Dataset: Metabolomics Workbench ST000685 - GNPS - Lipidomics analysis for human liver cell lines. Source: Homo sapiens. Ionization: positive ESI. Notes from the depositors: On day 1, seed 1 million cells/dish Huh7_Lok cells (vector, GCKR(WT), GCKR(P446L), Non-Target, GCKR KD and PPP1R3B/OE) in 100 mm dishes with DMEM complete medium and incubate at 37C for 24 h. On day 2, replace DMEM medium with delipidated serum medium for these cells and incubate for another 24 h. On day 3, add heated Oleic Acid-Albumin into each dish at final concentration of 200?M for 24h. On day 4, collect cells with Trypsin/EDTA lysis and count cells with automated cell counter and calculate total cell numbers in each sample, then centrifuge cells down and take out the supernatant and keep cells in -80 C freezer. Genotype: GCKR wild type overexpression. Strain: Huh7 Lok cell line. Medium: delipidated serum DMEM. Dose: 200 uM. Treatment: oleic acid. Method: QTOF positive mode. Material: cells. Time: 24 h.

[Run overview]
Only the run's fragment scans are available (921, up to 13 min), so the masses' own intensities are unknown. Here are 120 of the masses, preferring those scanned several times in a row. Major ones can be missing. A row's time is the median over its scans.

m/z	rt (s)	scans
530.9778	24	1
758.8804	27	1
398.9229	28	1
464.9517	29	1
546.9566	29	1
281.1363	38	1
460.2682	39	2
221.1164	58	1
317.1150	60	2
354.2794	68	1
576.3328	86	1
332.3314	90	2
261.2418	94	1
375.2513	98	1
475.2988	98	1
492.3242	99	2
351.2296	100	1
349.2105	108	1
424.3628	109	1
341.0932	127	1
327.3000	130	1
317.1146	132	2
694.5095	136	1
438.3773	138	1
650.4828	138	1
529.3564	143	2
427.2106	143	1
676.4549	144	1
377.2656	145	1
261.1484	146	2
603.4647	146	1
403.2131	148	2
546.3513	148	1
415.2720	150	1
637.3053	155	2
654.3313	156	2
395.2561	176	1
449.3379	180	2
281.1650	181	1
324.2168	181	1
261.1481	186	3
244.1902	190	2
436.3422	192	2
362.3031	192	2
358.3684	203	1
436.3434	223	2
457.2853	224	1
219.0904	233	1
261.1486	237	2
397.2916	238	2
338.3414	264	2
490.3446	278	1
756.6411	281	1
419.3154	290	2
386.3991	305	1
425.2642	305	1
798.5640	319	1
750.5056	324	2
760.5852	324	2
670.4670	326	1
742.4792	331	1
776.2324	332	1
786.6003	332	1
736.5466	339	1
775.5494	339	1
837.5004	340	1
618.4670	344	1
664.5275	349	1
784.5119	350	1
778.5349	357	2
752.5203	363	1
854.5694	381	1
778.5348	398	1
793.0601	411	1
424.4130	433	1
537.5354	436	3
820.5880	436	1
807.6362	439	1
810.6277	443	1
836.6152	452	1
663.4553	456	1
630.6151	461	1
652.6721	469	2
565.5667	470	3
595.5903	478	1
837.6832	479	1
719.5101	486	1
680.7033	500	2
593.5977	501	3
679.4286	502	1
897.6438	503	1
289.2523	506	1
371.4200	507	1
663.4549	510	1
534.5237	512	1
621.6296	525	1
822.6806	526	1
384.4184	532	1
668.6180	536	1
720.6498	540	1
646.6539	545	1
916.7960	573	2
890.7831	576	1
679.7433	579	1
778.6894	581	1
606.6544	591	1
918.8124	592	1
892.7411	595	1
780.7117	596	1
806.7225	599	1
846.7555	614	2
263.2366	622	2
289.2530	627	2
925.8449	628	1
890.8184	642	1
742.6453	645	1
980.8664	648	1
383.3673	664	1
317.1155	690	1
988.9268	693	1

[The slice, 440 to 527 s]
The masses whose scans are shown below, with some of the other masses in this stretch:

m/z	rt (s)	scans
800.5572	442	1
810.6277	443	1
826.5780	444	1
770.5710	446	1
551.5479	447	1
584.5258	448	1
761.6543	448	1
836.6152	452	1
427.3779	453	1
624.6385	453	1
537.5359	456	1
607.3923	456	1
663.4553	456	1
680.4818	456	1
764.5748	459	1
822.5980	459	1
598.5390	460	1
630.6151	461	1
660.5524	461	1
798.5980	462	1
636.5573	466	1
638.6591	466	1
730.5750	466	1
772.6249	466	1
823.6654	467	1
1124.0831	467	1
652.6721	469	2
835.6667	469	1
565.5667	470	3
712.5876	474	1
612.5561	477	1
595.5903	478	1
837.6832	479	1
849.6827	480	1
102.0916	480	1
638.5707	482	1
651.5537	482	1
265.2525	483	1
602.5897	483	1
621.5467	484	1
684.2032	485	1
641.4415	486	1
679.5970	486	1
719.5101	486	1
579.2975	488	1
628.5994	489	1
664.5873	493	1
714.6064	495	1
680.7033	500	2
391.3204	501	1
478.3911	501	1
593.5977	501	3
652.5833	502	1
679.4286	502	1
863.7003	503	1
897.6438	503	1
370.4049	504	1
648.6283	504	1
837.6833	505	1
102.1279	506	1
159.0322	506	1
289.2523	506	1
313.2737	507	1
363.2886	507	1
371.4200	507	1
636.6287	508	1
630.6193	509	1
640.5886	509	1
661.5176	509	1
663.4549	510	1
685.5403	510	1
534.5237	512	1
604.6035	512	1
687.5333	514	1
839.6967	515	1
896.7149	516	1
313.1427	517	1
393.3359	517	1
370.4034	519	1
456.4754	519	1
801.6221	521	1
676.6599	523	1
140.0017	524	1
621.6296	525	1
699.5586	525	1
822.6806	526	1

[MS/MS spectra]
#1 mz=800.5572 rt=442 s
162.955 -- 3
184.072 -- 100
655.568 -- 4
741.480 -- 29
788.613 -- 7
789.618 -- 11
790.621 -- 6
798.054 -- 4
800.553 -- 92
Composition C45H80NNaO7P+; not identified further. Another ion of the same compound would help confirm this. Estimated probability 0.95.
Peak assignments: m/z 800.553 precursor; m/z 741.480 C42H71NaO7P+ (loss of C3H9N)

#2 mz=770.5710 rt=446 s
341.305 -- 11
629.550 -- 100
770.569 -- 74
Composition C43H81NO8P+; not identified further. Estimated probability 0.99.
Peak assignments: m/z 770.569 precursor; m/z 629.550 C41H73O4+ (loss of C2H8NO4P); m/z 341.305 C21H41O3+

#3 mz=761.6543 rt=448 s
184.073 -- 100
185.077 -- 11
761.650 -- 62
sphingomyelin; SM 38:0;O2; C43H89N2O6P; [M+H]+.
Peak assignments: m/z 761.650 precursor; m/z 184.073 C5H15NO4P+

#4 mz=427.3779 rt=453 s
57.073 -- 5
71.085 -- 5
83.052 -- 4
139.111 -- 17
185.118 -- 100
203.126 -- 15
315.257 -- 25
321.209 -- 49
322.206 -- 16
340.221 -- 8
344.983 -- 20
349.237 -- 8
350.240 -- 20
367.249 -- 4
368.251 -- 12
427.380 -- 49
Ion C26H51O4+, likely [M+H]+ of C26H50O4; structure open.

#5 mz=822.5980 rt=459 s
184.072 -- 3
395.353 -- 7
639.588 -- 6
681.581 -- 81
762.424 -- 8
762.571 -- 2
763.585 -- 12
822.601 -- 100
PE 42:5, C47H84NO8P, [M+H]+; phosphatidylethanolamine by its class-specific fragments.
Peak assignments: m/z 822.601 precursor; m/z 681.581 C45H77O4+ (loss of C2H8NO4P); m/z 395.353 C25H47O3+

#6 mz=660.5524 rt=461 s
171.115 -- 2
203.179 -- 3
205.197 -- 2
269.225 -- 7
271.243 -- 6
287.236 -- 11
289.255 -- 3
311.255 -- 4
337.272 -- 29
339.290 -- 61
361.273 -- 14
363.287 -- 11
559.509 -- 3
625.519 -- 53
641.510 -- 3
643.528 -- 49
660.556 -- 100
Composition C41H74NO5+; not identified further. Estimated probability 1.00.
Peak assignments: m/z 660.556 precursor; m/z 643.528 C41H71O5+ (loss of NH3); m/z 625.519 C41H69O4+ (loss of H2O + NH3); m/z 559.509 C37H67O3+ (loss of C4H7NO2); m/z 363.287 C23H39O3+; m/z 361.273 C23H37O3+; m/z 339.290 C21H39O3+; m/z 337.272 C21H37O3+; m/z 311.255 C19H35O3+; m/z 287.236 C20H31O+; m/z 271.243 C20H31+; m/z 269.225 C20H29+; m/z 203.179 C15H23+

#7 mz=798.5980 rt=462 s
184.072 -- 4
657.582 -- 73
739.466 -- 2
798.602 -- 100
Composition C45H85NO8P+; not identified further. Estimated probability 0.99.
Peak assignments: m/z 798.602 precursor; m/z 657.582 C43H77O4+ (loss of C2H8NO4P); m/z 184.072 C5H15NO4P+

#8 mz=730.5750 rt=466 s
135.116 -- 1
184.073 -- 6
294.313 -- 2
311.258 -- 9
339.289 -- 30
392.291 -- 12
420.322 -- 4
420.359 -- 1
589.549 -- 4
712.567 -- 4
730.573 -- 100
Composition C41H81NO7P+; not identified further. Estimated probability 1.00. Class: Glycerophospholipids.
Peak assignments: m/z 730.573 precursor; m/z 712.567 C41H79NO6P+ (loss of H2O); m/z 420.322 C22H47NO4P+; m/z 392.291 C20H43NO4P+; m/z 339.289 C21H39O3+; m/z 311.258 C19H35O3+; m/z 294.313 C20H40N+; m/z 184.073 C5H15NO4P+

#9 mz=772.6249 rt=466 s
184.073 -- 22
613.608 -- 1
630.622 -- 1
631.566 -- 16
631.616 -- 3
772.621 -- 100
ether phosphatidylcholine; PC O-36:2; C44H86NO7P; [M+H]+. Only the total of carbons and double bonds is known.
Peak assignments: m/z 772.621 precursor; m/z 631.616 C39H84O3P+ (loss of C5H3NO4); m/z 631.566 C41H75O4+; m/z 184.073 C5H15NO4P+

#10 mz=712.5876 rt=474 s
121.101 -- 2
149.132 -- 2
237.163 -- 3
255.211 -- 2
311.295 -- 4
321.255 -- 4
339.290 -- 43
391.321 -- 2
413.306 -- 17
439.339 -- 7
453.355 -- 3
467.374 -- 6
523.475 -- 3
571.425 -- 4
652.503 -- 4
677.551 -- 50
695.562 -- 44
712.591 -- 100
DG 18:1_24:6, C45H74O5, [M+NH4]+; diacylglycerol by its class-specific fragments.
Peak assignments: m/z 712.591 precursor; m/z 695.562 C45H75O5+ (loss of NH3); m/z 677.551 C45H73O4+ (loss of H2O + NH3); m/z 467.374 C28H51O5+; m/z 453.355 C27H49O5+; m/z 439.339 C26H47O5+; m/z 413.306 C27H41O3+; m/z 391.321 C25H43O3+; m/z 339.290 C21H39O3+; m/z 321.255 C24H33+; m/z 311.295 C20H39O2+; m/z 255.211 C19H27+; m/z 237.163 C18H21+; m/z 149.132 C11H17+; m/z 121.101 C9H13+

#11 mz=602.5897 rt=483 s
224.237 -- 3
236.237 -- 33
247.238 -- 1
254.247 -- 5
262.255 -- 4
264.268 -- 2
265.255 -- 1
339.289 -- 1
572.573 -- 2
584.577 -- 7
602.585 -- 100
Composition C40H76NO2+; not identified further. Estimated probability 0.99.
Peak assignments: m/z 602.585 precursor; m/z 584.577 C40H74NO+ (loss of H2O); m/z 572.573 C39H74NO+ (loss of CH2O); m/z 264.268 C18H34N+; m/z 254.247 C16H32NO+; m/z 236.237 C16H30N+; m/z 224.237 C15H30N+

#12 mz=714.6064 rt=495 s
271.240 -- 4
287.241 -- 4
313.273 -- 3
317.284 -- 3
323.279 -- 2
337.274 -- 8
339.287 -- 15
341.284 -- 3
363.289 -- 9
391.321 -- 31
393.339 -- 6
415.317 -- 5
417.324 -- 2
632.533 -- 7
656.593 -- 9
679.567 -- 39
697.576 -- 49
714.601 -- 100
Fragments are those of a diacylglycerol. Mass fits DG 42:6, C45H76O5, as [M+NH4]+. Only the total of carbons and double bonds is known.
Peak assignments: m/z 714.601 precursor; m/z 697.576 C45H77O5+ (loss of NH3); m/z 679.567 C45H75O4+ (loss of H2O + NH3); m/z 656.593 C43H78NO3+ (loss of C2H2O2); m/z 415.317 C27H43O3+; m/z 391.321 C25H43O3+; m/z 363.289 C23H39O3+; m/z 341.284 C24H37O+; m/z 339.287 C21H39O3+; m/z 337.274 C21H37O3+; m/z 317.284 C22H37O+; m/z 313.273 C19H37O3+; m/z 271.240 C20H31+

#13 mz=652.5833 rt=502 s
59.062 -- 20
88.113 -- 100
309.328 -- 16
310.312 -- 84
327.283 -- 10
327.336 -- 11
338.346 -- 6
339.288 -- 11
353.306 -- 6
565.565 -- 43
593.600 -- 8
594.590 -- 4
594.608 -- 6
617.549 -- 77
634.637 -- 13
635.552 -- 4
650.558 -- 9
Composition C40H78NO5+; not identified further. Estimated probability 0.99. Class: Glycerolipids.
Peak assignments: m/z 617.549 C40H73O4+ (loss of H2O + NH3); m/z 353.306 C22H41O3+; m/z 339.288 C21H39O3+; m/z 310.312 C20H40NO+

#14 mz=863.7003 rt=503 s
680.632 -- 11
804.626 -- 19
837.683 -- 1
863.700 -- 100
[M+Na]+ of SM 44:2;O2, C49H97N2O6P. Estimated probability 0.97.
Peak assignments: m/z 863.700 precursor; m/z 804.626 C46H88NNaO6P+ (loss of C3H9N)

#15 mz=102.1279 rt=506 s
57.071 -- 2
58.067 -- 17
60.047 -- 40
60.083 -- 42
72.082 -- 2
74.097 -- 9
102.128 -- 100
Best ion formula, uncertain: C6H16N+.

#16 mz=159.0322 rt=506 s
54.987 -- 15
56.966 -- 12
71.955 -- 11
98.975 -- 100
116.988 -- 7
Reads as inorganic or metal-containing ion. Estimated probability 0.80.

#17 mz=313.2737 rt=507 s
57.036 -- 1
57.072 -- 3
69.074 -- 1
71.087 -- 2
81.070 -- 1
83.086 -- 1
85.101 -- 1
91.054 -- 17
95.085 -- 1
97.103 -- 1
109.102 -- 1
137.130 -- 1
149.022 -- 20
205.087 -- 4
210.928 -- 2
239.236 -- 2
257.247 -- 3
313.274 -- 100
Composition C19H37O3+; not identified further.

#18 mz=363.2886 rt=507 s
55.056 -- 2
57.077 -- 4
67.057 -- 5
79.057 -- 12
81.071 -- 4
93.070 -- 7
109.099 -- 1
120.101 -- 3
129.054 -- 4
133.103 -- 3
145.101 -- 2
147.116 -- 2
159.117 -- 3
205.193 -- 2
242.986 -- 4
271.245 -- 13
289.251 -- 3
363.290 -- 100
Best ion formula, uncertain: C23H39O3+. This scan alone may not settle the call.

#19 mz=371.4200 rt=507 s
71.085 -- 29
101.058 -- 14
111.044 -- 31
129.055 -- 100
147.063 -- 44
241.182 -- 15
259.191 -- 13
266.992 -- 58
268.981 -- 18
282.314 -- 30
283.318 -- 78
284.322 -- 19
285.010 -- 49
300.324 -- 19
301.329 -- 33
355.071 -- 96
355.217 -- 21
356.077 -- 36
Low-mass fragments fit 71.085 C5H11+. No formula scored well. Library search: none.

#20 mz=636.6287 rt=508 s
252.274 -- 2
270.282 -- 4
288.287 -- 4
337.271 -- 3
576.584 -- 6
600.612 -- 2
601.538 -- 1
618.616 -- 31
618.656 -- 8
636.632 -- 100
Ion C41H82NO3+, likely [M+H]+ of C41H81NO3; structure open. Estimated probability 0.94.
Peak assignments: m/z 636.632 precursor; m/z 618.616 C41H80NO2+ (loss of H2O); m/z 337.271 C21H37O3+; m/z 288.287 C17H38NO2+

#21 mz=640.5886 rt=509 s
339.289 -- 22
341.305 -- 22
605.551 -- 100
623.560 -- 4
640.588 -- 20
DG 18:0_18:1, C39H74O5, [M+NH4]+; diacylglycerol by its class-specific fragments. Double-bond positions are not determined.
Peak assignments: m/z 640.588 precursor; m/z 605.551 C39H73O4+ (loss of H2O + NH3); m/z 341.305 C21H41O3+; m/z 339.289 C21H39O3+

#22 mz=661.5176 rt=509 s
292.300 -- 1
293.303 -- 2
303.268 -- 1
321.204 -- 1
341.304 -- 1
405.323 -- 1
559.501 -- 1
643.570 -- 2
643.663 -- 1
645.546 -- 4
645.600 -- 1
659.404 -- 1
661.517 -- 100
Comes out with scan 21, and the two masses fit one molecule, C39H74O5, as [M+NH4]+ there and [M+K]+ here. The ion is then C39H74KO5+.

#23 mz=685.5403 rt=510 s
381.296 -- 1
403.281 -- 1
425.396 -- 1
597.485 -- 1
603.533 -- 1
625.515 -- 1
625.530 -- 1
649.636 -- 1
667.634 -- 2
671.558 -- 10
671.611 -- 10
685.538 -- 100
Composition C41H74NaO6+; not identified further. Another ion of the same compound would help confirm this.

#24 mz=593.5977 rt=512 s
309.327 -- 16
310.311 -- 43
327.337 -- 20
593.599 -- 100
Likely CCCCCCCCCCCCCCCCCC(=O)NCCNC(=O)CCCCCCCCCCCCCCCCC or a close isomer (C38H76N2O2, [M+H]+). Estimated probability 0.75. Class: Fatty Acyls.
Peak assignments: m/z 593.599 precursor; m/z 327.337 C20H43N2O+; m/z 310.311 C20H40NO+; m/z 309.327 C20H41N2+

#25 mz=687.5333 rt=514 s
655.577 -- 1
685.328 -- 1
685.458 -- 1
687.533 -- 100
Best ion formula, uncertain: C41H76KO5+. Another ion of the same compound would help confirm this.

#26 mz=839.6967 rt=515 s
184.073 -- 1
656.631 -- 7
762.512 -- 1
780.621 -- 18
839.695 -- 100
[M+Na]+ of SM 42:0;O2, C47H97N2O6P. Estimated probability 0.91.
Peak assignments: m/z 839.695 precursor; m/z 780.621 C44H88NNaO6P+ (loss of C3H9N)

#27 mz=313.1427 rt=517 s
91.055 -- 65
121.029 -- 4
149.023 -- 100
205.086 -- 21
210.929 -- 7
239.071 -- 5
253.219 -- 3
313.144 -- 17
Likely Benzyl butyl phthalate, CCCCOC(=O)c1ccccc1C(=O)OCc1ccccc1 or a close isomer (C19H20O4, [M+H]+). Estimated probability 0.81.
Chance of each structure for C19H20O4 [M+H]+: Benzyl butyl phthalate, CCCCOC(=O)c1ccccc1C(=O)OCc1ccccc1, p=0.45; something else, p=0.55
Peak assignments: m/z 313.144 precursor; m/z 239.071 C15H11O3+ (loss of C4H10O); m/z 205.086 C12H13O3+ (loss of C7H8O); m/z 149.023 C8H5O3+ (loss of C11H16O); m/z 121.029 C7H5O2+ (loss of C12H16O2); m/z 91.055 C7H7+

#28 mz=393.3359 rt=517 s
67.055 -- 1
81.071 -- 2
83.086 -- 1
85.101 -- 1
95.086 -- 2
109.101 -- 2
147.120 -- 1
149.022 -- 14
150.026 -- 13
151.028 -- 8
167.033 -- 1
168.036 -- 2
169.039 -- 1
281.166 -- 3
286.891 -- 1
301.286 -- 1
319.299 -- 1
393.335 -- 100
Best ion formula, uncertain: C25H45O3+.

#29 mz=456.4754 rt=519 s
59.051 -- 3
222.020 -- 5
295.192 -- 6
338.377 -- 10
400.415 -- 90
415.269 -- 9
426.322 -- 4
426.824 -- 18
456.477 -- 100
Tentative formulas, best first: C29H62NO2+ 0.17. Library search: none.

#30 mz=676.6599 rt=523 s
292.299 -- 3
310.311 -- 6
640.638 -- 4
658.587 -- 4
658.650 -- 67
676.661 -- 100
Tentatively the lipid Cer 44:2;O2 (C44H85NO3, [M+H]+). Estimated probability 0.96.
Peak assignments: m/z 676.661 precursor; m/z 658.650 C44H84NO2+ (loss of H2O); m/z 640.638 C44H82NO+ (loss of 2 H2O); m/z 310.311 C20H40NO+; m/z 292.299 C20H38N+

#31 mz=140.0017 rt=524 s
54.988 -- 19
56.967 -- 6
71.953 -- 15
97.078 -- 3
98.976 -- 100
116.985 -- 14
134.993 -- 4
Reads as inorganic or metal-containing ion. Estimated probability 0.80.

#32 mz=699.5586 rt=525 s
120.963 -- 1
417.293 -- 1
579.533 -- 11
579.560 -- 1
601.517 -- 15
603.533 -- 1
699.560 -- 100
Tentative formulas, best first: C43H76N2O3P+ 0.12. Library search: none.

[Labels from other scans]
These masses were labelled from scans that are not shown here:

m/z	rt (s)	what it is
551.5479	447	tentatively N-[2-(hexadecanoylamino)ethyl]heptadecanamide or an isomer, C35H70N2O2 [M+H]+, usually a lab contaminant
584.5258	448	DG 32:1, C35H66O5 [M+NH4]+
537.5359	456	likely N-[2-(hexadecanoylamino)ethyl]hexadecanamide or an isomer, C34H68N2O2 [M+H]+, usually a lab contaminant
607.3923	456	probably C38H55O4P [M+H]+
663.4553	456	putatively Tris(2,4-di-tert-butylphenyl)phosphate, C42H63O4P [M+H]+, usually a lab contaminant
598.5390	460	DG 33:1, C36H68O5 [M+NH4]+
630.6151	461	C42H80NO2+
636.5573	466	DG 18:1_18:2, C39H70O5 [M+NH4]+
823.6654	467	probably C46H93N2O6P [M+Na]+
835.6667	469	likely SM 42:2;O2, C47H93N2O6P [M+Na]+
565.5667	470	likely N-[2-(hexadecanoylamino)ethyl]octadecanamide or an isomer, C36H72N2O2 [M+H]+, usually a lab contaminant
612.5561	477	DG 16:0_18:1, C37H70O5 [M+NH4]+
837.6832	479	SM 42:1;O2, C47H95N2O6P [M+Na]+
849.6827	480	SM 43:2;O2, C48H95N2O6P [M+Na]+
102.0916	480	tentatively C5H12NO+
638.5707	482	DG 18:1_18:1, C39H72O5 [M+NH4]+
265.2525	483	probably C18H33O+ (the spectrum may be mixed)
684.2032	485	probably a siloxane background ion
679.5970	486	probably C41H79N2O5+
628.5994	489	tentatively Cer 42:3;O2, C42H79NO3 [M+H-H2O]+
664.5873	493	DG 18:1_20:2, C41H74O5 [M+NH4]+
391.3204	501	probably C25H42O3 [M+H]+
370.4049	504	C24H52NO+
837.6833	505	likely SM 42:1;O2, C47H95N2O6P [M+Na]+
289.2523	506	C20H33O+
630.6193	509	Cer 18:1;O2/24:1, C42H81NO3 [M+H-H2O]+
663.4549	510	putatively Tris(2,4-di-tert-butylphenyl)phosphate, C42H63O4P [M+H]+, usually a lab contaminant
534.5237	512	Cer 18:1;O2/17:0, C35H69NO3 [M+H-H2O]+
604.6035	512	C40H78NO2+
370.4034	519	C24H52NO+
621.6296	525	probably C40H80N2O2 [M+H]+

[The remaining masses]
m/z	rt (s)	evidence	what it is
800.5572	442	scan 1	probably C45H80NNaO7P+
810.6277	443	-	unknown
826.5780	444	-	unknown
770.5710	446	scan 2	C43H81NO8P+
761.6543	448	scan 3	SM 38:0;O2, C43H89N2O6P [M+H]+
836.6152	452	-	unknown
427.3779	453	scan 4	probably C26H50O4 [M+H]+
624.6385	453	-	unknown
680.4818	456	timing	probably [M+NH4]+ of the molecule that gives 663.4553 (putatively Tris(2,4-di-tert-butylphenyl)phosphate), usually a lab contaminant
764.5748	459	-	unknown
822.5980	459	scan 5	PE 42:5, C47H84NO8P [M+H]+
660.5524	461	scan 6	C41H74NO5+
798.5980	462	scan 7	C45H85NO8P+
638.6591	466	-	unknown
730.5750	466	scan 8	C41H81NO7P+
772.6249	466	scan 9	PC O-36:2, C44H86NO7P [M+H]+
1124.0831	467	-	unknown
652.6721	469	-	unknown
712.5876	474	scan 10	DG 18:1_24:6, C45H74O5 [M+NH4]+
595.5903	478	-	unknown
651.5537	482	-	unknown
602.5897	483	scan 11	C40H76NO2+
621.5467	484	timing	probably [M+H]+ of the molecule that gives 638.5707 (DG 18:1_18:1)
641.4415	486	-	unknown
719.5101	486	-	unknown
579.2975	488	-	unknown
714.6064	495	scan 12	DG 42:6, C45H76O5 [M+NH4]+
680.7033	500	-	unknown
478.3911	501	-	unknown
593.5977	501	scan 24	likely CCCCCCCCCCCCCCCCCC(=O)NCCNC(=O)CCCCCCCCCCCCCCCCC or an isomer, C38H76N2O2 [M+H]+, usually a lab contaminant
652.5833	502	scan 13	C40H78NO5+
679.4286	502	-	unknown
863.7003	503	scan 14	SM 44:2;O2, C49H97N2O6P [M+Na]+
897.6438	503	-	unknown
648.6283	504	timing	probably [M+H]+ of the molecule that gives 630.6193 (Cer 18:1;O2/24:1)
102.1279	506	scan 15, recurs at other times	tentatively C6H16N+ (perhaps background, or a peak's tail)
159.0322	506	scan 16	probably an inorganic or metal-containing ion
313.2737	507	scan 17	probably C19H37O3+
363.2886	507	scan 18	tentatively C23H39O3+
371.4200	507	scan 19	unknown
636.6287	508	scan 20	probably C41H81NO3 [M+H]+
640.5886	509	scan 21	DG 18:0_18:1, C39H74O5 [M+NH4]+
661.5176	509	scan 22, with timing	probably [M+K]+ of the molecule that gives 640.5886 (DG 18:0_18:1)
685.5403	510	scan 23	probably C41H74NaO6+
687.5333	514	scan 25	tentatively C41H76KO5+
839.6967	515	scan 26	SM 42:0;O2, C47H97N2O6P [M+Na]+
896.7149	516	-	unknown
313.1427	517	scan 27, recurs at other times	likely Benzyl butyl phthalate or an isomer, C19H20O4 [M+H]+, usually a lab contaminant (perhaps background, or a peak's tail)
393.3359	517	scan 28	tentatively C25H45O3+
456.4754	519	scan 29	unknown
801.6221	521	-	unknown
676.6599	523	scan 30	tentatively Cer 44:2;O2, C44H85NO3 [M+H]+
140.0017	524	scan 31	probably an inorganic or metal-containing ion
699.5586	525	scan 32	unknown
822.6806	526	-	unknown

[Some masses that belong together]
- At 456 s, 2 masses probably come from one molecule, putatively Tris(2,4-di-tert-butylphenyl)phosphate (C42H63O4P), usually a lab contaminant: 663.4553 [M+H]+ and 680.4818 [M+NH4]+.
- At 482 s, 2 masses probably come from one molecule, DG 18:1_18:1 (C39H72O5): 638.5707 [M+NH4]+ and 621.5467 [M+H]+.
- At 509 s, 2 masses probably come from one molecule, Cer 18:1;O2/24:1 (C42H81NO3): 630.6193 [M+H-H2O]+ and 648.6283 [M+H]+.
- At 509 s, 2 masses probably come from one molecule, DG 18:0_18:1 (C39H74O5): 640.5886 [M+NH4]+ and 661.5176 [M+K]+.